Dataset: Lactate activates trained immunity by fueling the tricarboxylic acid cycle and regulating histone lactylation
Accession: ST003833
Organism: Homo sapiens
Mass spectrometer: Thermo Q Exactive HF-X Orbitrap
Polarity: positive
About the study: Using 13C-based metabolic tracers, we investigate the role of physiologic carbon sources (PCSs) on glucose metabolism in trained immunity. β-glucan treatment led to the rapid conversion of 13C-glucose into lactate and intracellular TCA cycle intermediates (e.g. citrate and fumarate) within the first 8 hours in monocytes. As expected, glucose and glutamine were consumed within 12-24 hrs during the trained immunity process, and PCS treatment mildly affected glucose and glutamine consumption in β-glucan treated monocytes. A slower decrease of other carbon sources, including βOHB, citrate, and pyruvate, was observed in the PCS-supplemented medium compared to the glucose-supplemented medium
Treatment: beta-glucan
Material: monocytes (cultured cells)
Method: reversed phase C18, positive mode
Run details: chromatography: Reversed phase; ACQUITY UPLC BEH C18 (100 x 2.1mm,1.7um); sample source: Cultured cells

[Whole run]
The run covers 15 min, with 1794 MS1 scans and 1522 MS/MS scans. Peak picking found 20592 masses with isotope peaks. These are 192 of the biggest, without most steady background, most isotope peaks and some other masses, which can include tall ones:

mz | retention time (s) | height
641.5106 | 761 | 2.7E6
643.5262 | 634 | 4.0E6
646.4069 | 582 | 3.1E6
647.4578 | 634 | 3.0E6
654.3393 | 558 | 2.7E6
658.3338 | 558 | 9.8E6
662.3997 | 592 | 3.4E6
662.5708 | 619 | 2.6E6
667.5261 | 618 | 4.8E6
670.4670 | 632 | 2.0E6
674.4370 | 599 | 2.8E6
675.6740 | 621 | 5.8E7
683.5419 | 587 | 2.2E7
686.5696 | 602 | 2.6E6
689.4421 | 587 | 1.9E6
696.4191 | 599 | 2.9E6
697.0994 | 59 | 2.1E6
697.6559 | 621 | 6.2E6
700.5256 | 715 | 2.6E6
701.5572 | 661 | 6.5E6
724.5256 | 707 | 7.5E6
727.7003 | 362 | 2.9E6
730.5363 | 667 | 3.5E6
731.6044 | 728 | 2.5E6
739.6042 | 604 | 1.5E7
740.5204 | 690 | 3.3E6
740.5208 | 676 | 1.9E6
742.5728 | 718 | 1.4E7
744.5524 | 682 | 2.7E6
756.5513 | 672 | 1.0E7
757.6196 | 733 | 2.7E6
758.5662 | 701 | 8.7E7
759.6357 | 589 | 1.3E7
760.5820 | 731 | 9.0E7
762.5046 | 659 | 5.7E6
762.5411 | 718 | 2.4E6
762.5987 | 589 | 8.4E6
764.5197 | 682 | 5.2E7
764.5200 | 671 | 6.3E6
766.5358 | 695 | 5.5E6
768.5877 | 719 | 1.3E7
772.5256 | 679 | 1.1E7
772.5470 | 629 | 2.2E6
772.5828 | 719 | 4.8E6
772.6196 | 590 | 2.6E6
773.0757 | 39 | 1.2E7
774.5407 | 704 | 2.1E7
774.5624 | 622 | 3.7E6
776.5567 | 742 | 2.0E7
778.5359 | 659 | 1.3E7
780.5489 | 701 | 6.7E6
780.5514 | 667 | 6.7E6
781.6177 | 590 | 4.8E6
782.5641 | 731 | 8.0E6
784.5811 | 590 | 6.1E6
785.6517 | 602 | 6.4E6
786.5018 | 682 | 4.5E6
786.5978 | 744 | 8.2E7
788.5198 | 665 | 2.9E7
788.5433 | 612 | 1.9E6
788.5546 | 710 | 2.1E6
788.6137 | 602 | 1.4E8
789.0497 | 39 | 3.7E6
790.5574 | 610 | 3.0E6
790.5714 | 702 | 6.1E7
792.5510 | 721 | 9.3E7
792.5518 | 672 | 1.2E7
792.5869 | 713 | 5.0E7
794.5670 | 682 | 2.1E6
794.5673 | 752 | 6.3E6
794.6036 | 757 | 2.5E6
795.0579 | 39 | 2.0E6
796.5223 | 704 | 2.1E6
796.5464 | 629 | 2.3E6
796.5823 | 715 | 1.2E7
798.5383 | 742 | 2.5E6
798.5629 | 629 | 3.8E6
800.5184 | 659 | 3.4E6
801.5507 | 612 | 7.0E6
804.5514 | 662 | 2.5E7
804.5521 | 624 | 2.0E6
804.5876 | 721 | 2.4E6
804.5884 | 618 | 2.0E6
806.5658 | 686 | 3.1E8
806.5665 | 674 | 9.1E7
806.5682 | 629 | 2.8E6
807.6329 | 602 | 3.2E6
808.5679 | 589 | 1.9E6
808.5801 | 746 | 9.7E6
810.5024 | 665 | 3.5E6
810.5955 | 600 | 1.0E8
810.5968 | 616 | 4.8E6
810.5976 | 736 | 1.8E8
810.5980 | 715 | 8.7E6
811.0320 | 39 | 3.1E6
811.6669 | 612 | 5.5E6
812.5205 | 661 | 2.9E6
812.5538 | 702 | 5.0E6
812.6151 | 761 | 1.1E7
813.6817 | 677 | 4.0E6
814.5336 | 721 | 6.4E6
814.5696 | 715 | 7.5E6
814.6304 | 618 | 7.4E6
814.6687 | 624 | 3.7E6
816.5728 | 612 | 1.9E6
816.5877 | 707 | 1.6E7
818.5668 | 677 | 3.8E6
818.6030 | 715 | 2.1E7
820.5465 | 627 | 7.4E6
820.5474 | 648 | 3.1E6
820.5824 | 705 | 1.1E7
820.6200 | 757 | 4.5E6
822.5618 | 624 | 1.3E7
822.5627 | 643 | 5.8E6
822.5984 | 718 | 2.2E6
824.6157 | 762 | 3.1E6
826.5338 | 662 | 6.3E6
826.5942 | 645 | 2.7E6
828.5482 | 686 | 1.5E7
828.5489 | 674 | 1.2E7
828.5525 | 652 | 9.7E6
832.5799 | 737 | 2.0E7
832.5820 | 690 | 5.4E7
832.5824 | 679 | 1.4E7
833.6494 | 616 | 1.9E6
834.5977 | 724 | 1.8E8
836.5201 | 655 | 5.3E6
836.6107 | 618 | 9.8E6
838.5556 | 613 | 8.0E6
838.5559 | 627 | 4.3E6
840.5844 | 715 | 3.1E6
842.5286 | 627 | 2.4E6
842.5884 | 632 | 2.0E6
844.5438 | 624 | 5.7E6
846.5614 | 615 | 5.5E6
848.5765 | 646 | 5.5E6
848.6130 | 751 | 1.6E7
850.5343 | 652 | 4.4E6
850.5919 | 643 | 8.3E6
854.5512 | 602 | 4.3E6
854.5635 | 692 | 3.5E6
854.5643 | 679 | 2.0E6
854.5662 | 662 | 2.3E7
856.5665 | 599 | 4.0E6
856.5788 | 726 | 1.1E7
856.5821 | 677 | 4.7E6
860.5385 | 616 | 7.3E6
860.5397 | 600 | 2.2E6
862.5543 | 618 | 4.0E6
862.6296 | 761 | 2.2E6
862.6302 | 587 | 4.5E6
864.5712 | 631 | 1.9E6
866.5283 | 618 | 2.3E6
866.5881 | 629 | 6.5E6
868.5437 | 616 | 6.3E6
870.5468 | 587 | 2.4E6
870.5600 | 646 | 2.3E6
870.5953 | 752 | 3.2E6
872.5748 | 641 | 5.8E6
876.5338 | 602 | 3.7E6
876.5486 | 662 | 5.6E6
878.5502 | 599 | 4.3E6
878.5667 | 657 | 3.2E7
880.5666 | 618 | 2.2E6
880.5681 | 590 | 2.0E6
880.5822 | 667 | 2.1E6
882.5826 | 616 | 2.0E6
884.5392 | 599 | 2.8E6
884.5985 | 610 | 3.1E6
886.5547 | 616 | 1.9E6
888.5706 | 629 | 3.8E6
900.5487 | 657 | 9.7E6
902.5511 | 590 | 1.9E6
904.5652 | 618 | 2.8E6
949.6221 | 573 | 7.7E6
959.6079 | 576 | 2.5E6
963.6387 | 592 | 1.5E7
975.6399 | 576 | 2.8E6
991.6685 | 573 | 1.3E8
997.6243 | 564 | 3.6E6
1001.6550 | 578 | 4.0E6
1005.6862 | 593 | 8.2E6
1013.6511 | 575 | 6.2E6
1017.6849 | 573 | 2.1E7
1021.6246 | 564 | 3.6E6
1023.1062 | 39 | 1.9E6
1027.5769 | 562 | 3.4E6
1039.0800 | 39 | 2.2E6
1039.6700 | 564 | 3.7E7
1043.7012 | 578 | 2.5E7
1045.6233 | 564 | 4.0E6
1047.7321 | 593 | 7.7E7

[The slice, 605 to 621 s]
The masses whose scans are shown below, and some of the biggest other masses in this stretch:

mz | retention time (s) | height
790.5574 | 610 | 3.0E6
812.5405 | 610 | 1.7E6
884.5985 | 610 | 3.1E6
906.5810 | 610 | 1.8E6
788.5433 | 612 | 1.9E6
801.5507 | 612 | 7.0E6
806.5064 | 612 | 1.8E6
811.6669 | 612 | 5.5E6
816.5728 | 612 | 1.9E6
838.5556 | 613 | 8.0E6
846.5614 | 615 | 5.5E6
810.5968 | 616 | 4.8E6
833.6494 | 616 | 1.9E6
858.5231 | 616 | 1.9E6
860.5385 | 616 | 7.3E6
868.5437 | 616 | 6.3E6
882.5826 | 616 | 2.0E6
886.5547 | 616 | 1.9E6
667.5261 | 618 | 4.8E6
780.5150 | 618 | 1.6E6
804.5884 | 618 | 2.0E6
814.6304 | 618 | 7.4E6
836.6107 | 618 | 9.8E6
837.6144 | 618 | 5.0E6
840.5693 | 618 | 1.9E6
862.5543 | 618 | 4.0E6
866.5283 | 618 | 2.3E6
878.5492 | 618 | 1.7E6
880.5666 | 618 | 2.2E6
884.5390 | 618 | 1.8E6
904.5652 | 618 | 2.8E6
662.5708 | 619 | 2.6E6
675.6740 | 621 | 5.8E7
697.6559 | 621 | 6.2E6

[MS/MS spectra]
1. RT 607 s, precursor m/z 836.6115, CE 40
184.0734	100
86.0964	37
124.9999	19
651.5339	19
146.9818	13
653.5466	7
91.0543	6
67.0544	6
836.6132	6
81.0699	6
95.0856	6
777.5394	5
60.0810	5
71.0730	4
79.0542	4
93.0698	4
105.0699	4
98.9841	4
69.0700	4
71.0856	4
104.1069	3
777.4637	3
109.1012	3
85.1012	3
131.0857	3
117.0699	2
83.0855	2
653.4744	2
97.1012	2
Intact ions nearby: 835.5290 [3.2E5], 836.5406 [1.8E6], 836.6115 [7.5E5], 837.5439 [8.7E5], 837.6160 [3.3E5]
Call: Composition C46H88NNaO8P+; not identified further. Class: Glycerophospholipids. Another ion of the same compound would help confirm this.
Assigned peaks:
  m/z 60.0810 C3H10N+
  m/z 67.0544 C5H7+
  m/z 79.0542 C6H7+
  m/z 81.0699 C6H9+
  m/z 86.0964 C5H12N+
  m/z 91.0543 C7H7+
  m/z 93.0698 C7H9+
  m/z 95.0856 C7H11+
  m/z 146.9818 C2H5NaO4P+
  m/z 777.5394 C43H79NaO8P+ (C3H9N lost)
  m/z 836.6132 precursor

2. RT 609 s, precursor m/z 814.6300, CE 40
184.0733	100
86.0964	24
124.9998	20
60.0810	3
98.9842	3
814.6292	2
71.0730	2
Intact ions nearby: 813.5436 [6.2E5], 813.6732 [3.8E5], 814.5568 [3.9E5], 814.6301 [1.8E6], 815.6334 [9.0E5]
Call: PC 38:2, C46H88NO8P, [M+H]+; phosphatidylcholine by its class-specific fragments.
Assigned peaks:
  m/z 86.0964 C5H12N+
  m/z 814.6292 precursor

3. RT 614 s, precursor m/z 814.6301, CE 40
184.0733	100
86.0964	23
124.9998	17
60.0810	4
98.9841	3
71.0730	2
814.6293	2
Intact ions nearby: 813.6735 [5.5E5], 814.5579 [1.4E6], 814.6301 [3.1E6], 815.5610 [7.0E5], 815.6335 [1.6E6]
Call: phosphatidylcholine; PC 38:2; C46H88NO8P; [M+H]+.
Assigned peaks:
  m/z 86.0964 C5H12N+
  m/z 814.6293 precursor

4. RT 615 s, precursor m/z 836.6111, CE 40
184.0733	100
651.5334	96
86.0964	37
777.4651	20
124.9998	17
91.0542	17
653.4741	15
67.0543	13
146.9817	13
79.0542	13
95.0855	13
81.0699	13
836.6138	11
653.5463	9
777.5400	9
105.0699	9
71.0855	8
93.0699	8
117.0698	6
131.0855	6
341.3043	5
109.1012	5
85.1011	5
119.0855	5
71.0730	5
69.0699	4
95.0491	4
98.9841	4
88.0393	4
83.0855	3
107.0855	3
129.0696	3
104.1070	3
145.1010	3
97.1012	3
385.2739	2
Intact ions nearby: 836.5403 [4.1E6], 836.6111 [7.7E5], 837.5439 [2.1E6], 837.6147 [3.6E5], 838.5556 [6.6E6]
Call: Appears at about the same time as scan 2, and the two masses fit one molecule, C46H88NO8P, as [M+H]+ there and [M+Na]+ here. The ion is then C46H88NNaO8P+.
Assigned peaks:
  m/z 67.0543 C5H7+
  m/z 69.0699 C5H9+
  m/z 71.0855 C5H11+
  m/z 79.0542 C6H7+
  m/z 81.0699 C6H9+
  m/z 85.1011 C6H13+
  m/z 86.0964 C5H12N+
  m/z 88.0393 C3H6NO2+
  m/z 91.0542 C7H7+
  m/z 93.0699 C7H9+
  m/z 95.0491 C6H7O+
  m/z 95.0855 C7H11+
  m/z 105.0699 C8H9+
  m/z 109.1012 C8H13+
  m/z 117.0698 C9H9+
  m/z 119.0855 C9H11+
  m/z 131.0855 C10H11+
  m/z 146.9817 C2H5NaO4P+
  m/z 341.3043 C21H41O3+
  m/z 777.5400 C43H79NaO8P+ (C3H9N lost)
  m/z 836.6138 precursor

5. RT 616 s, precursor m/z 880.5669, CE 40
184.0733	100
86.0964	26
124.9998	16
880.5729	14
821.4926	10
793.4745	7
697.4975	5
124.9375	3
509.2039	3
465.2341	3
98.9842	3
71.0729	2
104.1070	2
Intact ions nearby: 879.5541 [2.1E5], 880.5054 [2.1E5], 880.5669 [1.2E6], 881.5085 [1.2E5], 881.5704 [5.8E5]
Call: Losses from the precursor: C3H9N to 821.4926. By mass alone: 86.0964 C5H12N+.

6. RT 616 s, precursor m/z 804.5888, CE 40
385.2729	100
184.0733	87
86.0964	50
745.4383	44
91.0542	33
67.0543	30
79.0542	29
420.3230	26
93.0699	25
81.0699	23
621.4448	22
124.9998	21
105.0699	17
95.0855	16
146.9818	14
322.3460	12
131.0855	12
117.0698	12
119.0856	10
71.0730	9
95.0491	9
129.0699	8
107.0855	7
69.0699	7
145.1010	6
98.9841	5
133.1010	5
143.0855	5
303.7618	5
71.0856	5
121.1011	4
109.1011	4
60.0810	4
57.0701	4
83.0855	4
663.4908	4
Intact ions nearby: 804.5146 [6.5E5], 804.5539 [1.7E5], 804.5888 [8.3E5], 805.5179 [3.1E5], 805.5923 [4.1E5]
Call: Composition C47H83NO7P+; not identified further.
Assigned peaks:
  m/z 60.0810 C3H10N+
  m/z 67.0543 C5H7+
  m/z 69.0699 C5H9+
  m/z 71.0856 C5H11+
  m/z 79.0542 C6H7+
  m/z 81.0699 C6H9+
  m/z 86.0964 C5H12N+
  m/z 91.0542 C7H7+
  m/z 93.0699 C7H9+
  m/z 95.0491 C6H7O+
  m/z 95.0855 C7H11+
  m/z 98.9841 H4O4P+
  m/z 105.0699 C8H9+
  m/z 107.0855 C8H11+
  m/z 109.1011 C8H13+
  m/z 117.0698 C9H9+
  m/z 119.0856 C9H11+
  m/z 121.1011 C9H13+
  m/z 129.0699 C10H9+
  m/z 131.0855 C10H11+
  m/z 133.1010 C10H13+
  m/z 143.0855 C11H11+
  m/z 145.1010 C11H13+
  m/z 322.3460 C22H44N+
  m/z 420.3230 C22H47NO4P+

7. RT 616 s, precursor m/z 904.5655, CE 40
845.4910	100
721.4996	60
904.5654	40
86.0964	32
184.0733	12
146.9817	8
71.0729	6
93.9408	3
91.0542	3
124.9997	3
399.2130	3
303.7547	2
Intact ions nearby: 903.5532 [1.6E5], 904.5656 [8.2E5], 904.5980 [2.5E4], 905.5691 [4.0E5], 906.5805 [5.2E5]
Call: [M+Na]+ of C48H84NO11P; a weak lead is CCCCCC=CCC=CCC=CCC(O)C(O)CCCC(=O)OC(COC(=O)CCCCCCCCc1oc(CCCCC)c(C)c1C)COP(=O)([O-])OCC[N+](C)(C)C or something close to it.
Assigned peaks:
  m/z 86.0964 C5H12N+
  m/z 146.9817 C2H5NaO4P+
  m/z 845.4910 C45H75NaO11P+ (C3H9N lost)
  m/z 904.5654 precursor

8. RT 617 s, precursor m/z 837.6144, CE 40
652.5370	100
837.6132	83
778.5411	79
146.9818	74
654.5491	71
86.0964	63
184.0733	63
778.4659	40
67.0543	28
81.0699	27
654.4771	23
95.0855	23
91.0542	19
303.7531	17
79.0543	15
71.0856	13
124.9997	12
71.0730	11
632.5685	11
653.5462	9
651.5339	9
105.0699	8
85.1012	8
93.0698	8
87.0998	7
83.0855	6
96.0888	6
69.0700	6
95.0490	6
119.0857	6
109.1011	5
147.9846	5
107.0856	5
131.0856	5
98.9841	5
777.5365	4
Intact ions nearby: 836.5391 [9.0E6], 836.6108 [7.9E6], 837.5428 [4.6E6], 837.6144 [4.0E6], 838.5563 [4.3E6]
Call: Losses from the precursor: C3H9N to 778.5411. By mass alone: 119.0857 C9H11+, 109.1011 C8H13+, 105.0699 C8H9+, 95.0855 C7H11+, 93.0698 C7H9+, 91.0542 C7H7+, 86.0964 C5H12N+, 85.1012 C6H13+, 83.0855 C6H11+, 81.0699 C6H9+, 79.0543 C6H7+, 71.0856 C5H11+, 69.0700 C5H9+, 67.0543 C5H7+. The spectrum may be mixed.

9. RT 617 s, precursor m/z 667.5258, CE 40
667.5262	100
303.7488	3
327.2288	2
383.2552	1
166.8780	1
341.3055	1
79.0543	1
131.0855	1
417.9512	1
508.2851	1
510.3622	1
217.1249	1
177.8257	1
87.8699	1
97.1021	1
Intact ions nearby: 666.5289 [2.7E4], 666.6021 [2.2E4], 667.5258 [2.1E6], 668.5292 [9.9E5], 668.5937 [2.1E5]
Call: Composition C41H72NaO5+; not identified further. Another ion of the same compound would help confirm this.

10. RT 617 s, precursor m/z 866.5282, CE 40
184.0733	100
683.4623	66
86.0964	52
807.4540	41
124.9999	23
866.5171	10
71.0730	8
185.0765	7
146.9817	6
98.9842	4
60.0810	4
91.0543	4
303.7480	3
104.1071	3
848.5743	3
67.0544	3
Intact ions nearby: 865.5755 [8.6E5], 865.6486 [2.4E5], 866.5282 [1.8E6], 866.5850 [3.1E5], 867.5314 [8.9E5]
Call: Losses from the precursor: C3H9N to 807.4540. By mass alone: 86.0964 C5H12N+.

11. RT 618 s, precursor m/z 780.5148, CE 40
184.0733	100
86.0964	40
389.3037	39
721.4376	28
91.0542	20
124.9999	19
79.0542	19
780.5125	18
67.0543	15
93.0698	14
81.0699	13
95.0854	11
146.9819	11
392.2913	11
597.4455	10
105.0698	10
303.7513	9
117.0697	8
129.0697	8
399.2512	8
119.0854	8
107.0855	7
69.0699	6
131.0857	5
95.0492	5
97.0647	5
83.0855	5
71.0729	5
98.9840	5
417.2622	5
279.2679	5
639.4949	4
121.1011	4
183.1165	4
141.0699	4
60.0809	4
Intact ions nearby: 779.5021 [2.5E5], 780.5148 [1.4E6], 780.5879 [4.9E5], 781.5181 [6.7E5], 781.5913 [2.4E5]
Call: By mass alone: 131.0857 C10H11+, 129.0697 C10H9+, 119.0854 C9H11+, 117.0697 C9H9+, 107.0855 C8H11+, 105.0698 C8H9+, 95.0854 C7H11+, 93.0698 C7H9+, 91.0542 C7H7+, 86.0964 C5H12N+, 81.0699 C6H9+, 79.0542 C6H7+, 69.0699 C5H9+, 67.0543 C5H7+.

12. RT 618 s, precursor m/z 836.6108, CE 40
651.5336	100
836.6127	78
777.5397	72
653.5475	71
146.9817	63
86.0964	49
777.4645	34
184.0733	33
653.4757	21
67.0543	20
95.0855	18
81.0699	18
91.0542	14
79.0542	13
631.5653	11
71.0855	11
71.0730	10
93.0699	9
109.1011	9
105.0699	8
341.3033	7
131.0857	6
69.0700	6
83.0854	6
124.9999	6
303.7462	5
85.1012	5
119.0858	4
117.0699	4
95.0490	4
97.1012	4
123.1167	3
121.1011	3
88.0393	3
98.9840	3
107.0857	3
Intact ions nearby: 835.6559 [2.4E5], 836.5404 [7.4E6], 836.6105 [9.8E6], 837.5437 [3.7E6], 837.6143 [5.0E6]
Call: Appears at about the same time as scan 2, and together they fit one molecule, C46H88NO8P, as [M+H]+ there and [M+Na]+ here. Likely the lipid PC 38:2 (C46H88NO8P, [M+Na]+). Another ion of the same compound would help confirm this.
Assigned peaks:
  m/z 67.0543 C5H7+
  m/z 69.0700 C5H9+
  m/z 71.0855 C5H11+
  m/z 79.0542 C6H7+
  m/z 81.0699 C6H9+
  m/z 83.0854 C6H11+
  m/z 85.1012 C6H13+
  m/z 86.0964 C5H12N+
  m/z 91.0542 C7H7+
  m/z 93.0699 C7H9+
  m/z 95.0855 C7H11+
  m/z 105.0699 C8H9+
  m/z 109.1011 C8H13+
  m/z 117.0699 C9H9+
  m/z 119.0858 C9H11+
  m/z 131.0857 C10H11+
  m/z 146.9817 C2H5NaO4P+
  m/z 341.3033 C21H41O3+
  m/z 777.5397 C43H79NaO8P+ (C3H9N lost)
  m/z 836.6127 precursor

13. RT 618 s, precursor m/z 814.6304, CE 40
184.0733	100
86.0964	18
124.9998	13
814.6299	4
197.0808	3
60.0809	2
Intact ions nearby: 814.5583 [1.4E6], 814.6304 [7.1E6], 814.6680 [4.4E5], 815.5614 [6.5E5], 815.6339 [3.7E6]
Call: [M+H]+ of PC 38:2, C46H88NO8P (rule-based lipid annotation). Only the total of carbons and double bonds is known.
Assigned peaks:
  m/z 86.0964 C5H12N+
  m/z 814.6299 precursor

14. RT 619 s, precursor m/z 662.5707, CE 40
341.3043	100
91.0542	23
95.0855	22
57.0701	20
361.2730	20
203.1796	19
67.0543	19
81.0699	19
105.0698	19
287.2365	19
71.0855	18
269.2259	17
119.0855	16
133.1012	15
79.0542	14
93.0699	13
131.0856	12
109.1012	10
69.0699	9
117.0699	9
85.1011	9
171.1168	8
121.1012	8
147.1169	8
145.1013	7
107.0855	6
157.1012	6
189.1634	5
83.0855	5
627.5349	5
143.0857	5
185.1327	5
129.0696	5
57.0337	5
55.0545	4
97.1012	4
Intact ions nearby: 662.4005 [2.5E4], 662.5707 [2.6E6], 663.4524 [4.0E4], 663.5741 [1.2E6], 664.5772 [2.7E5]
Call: Fragments are those of a diacylglycerol. Mass fits DG 18:0_20:4, C41H72O5, as [M+NH4]+.
Assigned peaks:
  m/z 55.0545 C4H7+
  m/z 57.0337 C3H5O+
  m/z 57.0701 C4H9+
  m/z 67.0543 C5H7+
  m/z 69.0699 C5H9+
  m/z 71.0855 C5H11+
  m/z 79.0542 C6H7+
  m/z 81.0699 C6H9+
  m/z 83.0855 C6H11+
  m/z 85.1011 C6H13+
  m/z 91.0542 C7H7+
  m/z 93.0699 C7H9+
  m/z 95.0855 C7H11+
  m/z 97.1012 C7H13+
  m/z 105.0698 C8H9+
  m/z 107.0855 C8H11+
  m/z 109.1012 C8H13+
  m/z 117.0699 C9H9+
  m/z 119.0855 C9H11+
  m/z 121.1012 C9H13+
  m/z 129.0696 C10H9+
  m/z 131.0856 C10H11+
  m/z 133.1012 C10H13+
  m/z 143.0857 C11H11+
  m/z 145.1013 C11H13+
  m/z 147.1169 C11H15+
  m/z 157.1012 C12H13+
  m/z 171.1168 C13H15+
  m/z 185.1327 C14H17+
  m/z 189.1634 C14H21+
  m/z 203.1796 C15H23+
  m/z 269.2259 C20H29+
  m/z 287.2365 C20H31O+
  m/z 341.3043 C21H41O3+
  m/z 361.2730 C23H37O3+
  m/z 627.5349 C41H71O4+ (H2O + NH3 lost)

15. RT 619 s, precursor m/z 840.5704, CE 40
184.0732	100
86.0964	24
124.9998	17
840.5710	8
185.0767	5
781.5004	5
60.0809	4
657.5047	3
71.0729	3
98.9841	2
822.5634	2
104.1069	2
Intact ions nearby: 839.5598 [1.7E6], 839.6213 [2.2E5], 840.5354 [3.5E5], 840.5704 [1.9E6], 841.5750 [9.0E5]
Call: Tentative composition C46H83NO10P+. Another ion of the same compound would help confirm this.
Assigned peaks:
  m/z 86.0964 C5H12N+
  m/z 781.5004 C43H74O10P+ (C3H9N lost)
  m/z 840.5710 precursor

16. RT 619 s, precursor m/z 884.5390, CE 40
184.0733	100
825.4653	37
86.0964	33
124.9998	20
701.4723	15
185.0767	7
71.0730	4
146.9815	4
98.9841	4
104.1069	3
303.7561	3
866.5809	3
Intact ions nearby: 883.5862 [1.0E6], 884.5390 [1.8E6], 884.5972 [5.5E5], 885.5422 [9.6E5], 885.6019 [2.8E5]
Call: Tentative composition C48H80NNaO10P+.
Assigned peaks:
  m/z 86.0964 C5H12N+
  m/z 825.4653 C45H71NaO10P+ (C3H9N lost)

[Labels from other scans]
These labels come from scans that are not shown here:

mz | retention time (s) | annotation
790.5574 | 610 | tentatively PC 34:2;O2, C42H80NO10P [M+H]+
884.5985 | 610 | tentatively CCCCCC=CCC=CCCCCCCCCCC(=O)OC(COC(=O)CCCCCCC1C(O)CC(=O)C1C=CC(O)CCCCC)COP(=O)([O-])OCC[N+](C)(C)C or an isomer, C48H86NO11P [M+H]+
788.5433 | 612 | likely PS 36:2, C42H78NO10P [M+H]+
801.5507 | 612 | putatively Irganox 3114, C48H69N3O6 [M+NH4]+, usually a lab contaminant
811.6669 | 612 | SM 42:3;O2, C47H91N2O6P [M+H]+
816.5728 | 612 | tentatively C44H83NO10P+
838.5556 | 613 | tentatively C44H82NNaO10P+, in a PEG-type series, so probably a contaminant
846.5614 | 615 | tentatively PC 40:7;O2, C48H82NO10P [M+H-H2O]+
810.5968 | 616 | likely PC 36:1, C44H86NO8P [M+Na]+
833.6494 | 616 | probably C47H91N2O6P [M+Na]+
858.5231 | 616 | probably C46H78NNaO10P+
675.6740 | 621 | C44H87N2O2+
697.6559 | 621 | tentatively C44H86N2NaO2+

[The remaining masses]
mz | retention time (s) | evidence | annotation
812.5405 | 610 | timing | probably [M+Na]+ of the molecule that gives 790.5574 (tentatively PC 34:2;O2)
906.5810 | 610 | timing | probably [M+Na]+ of the molecule that gives 884.5985 (C48H86NO11P)
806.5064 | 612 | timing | probably [M+Na]+ of the molecule that gives 801.5507 (putatively Irganox 3114), usually a lab contaminant
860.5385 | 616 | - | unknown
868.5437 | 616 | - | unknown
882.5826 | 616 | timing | probably [M+H]+ of the molecule that gives 904.5652 (C48H84NO11P)
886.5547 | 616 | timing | probably [M+Na]+ of the molecule that gives 846.5614 (tentatively PC 40:7;O2)
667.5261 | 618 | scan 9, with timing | probably [M+Na]+ of the molecule that gives 662.5708 (DG 18:0_20:4)
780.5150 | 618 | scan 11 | unknown
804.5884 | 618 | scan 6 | C47H83NO7P+
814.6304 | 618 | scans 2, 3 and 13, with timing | probably [M+H]+ of the molecule that gives 836.6107 (likely PC 38:2)
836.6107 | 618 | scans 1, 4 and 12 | likely PC 38:2, C46H88NO8P [M+Na]+
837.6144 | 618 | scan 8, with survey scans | probably an isotope peak of 836.6107
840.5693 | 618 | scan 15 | tentatively C46H83NO10P+
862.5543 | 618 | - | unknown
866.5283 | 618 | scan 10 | unknown
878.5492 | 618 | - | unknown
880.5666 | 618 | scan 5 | unknown
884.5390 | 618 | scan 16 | tentatively C48H80NNaO10P+
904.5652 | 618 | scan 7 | tentatively CCCCCC=CCC=CCC=CCC(O)C(O)CCCC(=O)OC(COC(=O)CCCCCCCCc1oc(CCCCC)c(C)c1C)COP(=O)([O-])OCC[N+](C)(C)C or an isomer, C48H84NO11P [M+Na]+
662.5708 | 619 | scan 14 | DG 18:0_20:4, C41H72O5 [M+NH4]+

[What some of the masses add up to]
- At 610 s, 2 masses probably come from one molecule, tentatively CCCCCC=CCC=CCCCCCCCCCC(=O)OC(COC(=O)CCCCCCC1C(O)CC(=O)C1C=CC(O)CCCCC)COP(=O)([O-])OCC[N+](C)(C)C or an isomer (C48H86NO11P): 884.5985 [M+H]+ and 906.5810 [M+Na]+.
- At 610 s, 2 masses probably come from one molecule, tentatively PC 34:2;O2 (C42H80NO10P): 790.5574 [M+H]+ and 812.5405 [M+Na]+.
- At 612 s, 2 masses probably come from one molecule, putatively Irganox 3114 (C48H69N3O6), usually a lab contaminant: 801.5507 [M+NH4]+ and 806.5064 [M+Na]+.
- At 615 s, 2 masses probably come from one molecule, tentatively PC 40:7;O2 (C48H82NO10P): 846.5614 [M+H-H2O]+ and 886.5547 [M+Na]+.
- At 618 s, 2 masses probably come from one molecule, likely PC 38:2 (C46H88NO8P): 836.6107 [M+Na]+ and 814.6304 [M+H]+.
- At 618 s, 2 masses probably come from one molecule, tentatively CCCCCC=CCC=CCC=CCC(O)C(O)CCCC(=O)OC(COC(=O)CCCCCCCCc1oc(CCCCC)c(C)c1C)COP(=O)([O-])OCC[N+](C)(C)C or an isomer (C48H84NO11P): 904.5652 [M+Na]+ and 882.5826 [M+H]+.
- At 619 s, 2 masses probably come from one molecule, DG 18:0_20:4 (C41H72O5): 662.5708 [M+NH4]+ and 667.5261 [M+Na]+.